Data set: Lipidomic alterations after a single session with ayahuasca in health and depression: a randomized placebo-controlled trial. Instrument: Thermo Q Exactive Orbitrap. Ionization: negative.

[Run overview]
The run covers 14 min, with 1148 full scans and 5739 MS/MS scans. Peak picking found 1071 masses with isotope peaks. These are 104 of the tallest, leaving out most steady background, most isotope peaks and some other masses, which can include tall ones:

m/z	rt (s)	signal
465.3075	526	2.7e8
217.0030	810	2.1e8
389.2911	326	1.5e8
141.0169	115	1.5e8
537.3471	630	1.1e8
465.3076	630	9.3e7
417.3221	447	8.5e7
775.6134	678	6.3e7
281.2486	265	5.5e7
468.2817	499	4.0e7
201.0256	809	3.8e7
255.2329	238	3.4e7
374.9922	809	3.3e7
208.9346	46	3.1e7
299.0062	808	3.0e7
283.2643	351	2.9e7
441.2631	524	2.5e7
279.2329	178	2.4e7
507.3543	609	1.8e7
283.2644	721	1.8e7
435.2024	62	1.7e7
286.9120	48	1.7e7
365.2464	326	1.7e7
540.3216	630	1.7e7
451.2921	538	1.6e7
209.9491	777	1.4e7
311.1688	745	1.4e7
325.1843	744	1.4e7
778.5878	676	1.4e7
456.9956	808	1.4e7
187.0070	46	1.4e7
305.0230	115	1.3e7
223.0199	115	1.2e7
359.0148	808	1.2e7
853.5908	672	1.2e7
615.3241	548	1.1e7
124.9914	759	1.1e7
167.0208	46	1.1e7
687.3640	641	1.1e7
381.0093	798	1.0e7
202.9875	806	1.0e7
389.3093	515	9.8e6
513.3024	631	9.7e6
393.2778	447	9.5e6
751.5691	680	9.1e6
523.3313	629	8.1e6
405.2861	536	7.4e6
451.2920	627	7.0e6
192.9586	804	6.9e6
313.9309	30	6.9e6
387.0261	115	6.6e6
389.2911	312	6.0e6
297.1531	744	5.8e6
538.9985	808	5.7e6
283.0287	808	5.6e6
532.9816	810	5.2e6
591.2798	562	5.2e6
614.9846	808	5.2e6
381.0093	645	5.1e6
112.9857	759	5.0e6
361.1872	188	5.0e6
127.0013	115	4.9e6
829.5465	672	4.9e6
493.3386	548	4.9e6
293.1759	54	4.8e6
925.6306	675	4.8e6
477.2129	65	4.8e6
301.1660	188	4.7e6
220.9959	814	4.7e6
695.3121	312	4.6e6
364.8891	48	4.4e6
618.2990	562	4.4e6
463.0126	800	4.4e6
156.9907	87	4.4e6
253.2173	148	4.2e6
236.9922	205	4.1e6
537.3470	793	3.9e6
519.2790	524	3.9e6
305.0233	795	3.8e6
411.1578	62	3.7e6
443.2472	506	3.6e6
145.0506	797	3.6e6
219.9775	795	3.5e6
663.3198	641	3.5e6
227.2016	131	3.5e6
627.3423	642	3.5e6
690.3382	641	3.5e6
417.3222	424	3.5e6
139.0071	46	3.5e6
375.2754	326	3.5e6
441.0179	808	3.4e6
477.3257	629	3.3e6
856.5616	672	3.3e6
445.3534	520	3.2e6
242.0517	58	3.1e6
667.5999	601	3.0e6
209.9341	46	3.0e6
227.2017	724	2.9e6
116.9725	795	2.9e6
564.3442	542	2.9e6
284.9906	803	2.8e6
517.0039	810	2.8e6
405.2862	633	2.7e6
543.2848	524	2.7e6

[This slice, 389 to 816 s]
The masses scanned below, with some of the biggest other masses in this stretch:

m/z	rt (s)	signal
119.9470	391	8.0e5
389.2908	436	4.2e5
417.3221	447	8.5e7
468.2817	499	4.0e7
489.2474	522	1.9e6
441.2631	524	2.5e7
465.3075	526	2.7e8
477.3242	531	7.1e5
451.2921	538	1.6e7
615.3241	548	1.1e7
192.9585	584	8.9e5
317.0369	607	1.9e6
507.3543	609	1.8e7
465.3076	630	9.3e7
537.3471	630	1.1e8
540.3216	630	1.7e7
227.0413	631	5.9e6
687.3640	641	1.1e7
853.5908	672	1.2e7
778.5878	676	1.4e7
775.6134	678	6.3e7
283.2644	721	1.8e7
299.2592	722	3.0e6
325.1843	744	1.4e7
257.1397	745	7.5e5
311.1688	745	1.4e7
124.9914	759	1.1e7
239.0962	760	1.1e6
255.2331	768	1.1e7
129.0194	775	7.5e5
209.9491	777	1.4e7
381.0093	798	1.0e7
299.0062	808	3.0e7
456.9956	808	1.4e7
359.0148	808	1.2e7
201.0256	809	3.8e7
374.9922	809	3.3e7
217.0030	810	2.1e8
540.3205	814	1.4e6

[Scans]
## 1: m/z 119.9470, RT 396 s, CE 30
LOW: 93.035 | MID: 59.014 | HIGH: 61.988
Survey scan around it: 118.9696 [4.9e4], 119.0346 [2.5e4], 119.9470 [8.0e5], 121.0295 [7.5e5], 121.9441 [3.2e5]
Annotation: No annotation.

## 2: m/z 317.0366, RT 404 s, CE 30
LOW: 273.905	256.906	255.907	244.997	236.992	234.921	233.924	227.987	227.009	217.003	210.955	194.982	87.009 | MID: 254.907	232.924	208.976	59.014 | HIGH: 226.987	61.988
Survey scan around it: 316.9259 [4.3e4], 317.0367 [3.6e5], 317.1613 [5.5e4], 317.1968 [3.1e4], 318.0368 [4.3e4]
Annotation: Likely inorganic or metal-containing ion. (p = 0.80)

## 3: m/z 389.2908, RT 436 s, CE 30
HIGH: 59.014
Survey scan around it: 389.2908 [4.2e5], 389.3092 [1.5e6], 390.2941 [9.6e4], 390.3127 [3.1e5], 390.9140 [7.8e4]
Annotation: Tentative composition C21H41O6-. (p = 0.82) The spectrum may be mixed.
Assigned peaks:
  m/z 59.014 C2H3O2-

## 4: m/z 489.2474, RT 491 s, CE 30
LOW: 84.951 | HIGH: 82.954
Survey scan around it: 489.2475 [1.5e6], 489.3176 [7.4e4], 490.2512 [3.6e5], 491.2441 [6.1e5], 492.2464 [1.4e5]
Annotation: Formula candidates: C21H42ClO10-, score 0.13.

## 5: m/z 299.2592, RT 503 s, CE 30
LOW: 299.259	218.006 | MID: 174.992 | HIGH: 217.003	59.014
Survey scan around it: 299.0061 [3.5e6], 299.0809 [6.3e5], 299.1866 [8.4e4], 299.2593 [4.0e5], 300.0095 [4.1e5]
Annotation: Tentative composition C18H35O3-. Much of the strong signal is not assigned to this ion. The spectrum may be mixed.

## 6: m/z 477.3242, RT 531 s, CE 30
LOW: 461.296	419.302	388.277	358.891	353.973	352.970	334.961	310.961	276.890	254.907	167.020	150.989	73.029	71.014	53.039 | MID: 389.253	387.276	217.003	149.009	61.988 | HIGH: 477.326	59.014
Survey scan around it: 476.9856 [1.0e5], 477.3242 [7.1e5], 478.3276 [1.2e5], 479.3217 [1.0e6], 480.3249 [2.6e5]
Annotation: Small ions: 73.029 C3H5O2-, 71.014 C3H3O2-, 59.014 C2H3O2-.

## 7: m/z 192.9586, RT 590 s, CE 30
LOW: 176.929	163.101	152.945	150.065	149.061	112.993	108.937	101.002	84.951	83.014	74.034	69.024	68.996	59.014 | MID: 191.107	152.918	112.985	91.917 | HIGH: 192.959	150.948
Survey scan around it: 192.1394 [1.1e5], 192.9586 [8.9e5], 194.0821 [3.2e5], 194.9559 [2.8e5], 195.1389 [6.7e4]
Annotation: Likely calcium adduct ion: CaC4H6O4Cl-. (p = 0.50)

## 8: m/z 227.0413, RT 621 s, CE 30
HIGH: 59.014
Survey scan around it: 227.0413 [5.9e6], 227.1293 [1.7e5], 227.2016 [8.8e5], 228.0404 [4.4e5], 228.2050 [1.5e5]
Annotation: Small ions: 59.014 C2H3O2-. Formula candidates: C6H11O9-, score 0.26; C7H15O4S2-, score 0.11.

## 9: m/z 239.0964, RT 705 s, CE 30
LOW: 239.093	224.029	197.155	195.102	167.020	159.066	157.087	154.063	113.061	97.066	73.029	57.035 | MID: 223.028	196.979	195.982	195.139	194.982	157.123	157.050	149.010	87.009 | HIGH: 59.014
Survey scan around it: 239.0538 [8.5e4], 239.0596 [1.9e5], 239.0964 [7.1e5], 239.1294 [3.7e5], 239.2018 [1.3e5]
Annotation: Small ions: 157.123 C9H17O2-, 97.066 C6H9O-, 73.029 C3H5O2-, 59.014 C2H3O2-, 57.035 C3H5O-. The spectrum may be mixed.

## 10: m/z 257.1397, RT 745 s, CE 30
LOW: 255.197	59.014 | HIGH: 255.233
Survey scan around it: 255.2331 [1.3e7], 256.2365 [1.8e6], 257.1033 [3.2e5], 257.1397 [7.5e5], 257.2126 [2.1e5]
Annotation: Tentative composition C13H21O5-. This ion alone may not settle the call. Much of the strong signal is not assigned to this ion. The spectrum may be mixed.

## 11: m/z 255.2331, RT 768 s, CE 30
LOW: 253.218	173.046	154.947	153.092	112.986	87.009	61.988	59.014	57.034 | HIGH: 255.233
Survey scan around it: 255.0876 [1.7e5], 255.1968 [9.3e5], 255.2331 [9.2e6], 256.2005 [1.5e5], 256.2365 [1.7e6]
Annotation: The ion is C16H31O2-.

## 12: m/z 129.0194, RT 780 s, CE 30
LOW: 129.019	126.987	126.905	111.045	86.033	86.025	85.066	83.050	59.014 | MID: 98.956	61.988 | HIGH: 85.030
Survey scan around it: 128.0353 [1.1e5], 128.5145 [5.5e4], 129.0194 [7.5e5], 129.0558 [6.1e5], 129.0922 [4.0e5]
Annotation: Tentative composition C5H5O4-. The call may need more than this one scan. (p = 0.84) The spectrum may be mixed.
Assigned peaks:
  m/z 129.019 C5H5O4- precursor
  m/z 85.030 C4H5O2- loss of CO2
  m/z 59.014 C2H3O2- loss of C3H2O2

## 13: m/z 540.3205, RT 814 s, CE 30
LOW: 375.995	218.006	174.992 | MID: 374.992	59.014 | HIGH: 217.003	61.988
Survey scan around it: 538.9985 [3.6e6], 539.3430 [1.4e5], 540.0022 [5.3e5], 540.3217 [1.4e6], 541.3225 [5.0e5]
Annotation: Small ions: 59.014 C2H3O2-. Formula candidates: C25H50NO9S-, score 0.21.

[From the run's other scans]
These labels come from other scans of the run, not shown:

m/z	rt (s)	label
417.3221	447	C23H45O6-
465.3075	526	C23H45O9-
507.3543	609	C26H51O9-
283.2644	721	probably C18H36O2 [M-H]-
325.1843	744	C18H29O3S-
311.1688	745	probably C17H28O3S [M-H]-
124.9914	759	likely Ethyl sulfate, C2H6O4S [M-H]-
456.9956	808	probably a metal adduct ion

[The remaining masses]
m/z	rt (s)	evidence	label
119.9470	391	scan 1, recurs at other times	unlabelled (perhaps background, or a peak's tail)
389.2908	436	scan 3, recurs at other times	tentatively C21H41O6- (the spectrum may be mixed) (perhaps background, or a peak's tail)
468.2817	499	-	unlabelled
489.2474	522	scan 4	unlabelled
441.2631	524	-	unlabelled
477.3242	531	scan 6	unlabelled
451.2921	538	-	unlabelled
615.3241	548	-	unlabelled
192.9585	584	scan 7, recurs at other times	probably a calcium adduct ion (perhaps background, or a peak's tail)
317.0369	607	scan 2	probably an inorganic or metal-containing ion
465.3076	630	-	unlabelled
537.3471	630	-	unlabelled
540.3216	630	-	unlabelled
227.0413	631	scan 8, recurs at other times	unlabelled (perhaps background, or a peak's tail)
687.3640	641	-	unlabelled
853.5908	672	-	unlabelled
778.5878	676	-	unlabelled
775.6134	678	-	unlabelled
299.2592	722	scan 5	tentatively C18H35O3- (the spectrum may be mixed)
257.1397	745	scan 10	tentatively C13H21O5- (the spectrum may be mixed)
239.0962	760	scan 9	unlabelled
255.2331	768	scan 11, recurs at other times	probably C16H31O2- (perhaps background, or a peak's tail)
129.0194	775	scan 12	tentatively C5H5O4- (the spectrum may be mixed)
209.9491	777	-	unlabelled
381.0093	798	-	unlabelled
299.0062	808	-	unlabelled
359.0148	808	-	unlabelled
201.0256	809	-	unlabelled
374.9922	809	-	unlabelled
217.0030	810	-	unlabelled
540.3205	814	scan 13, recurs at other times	unlabelled (perhaps background, or a peak's tail)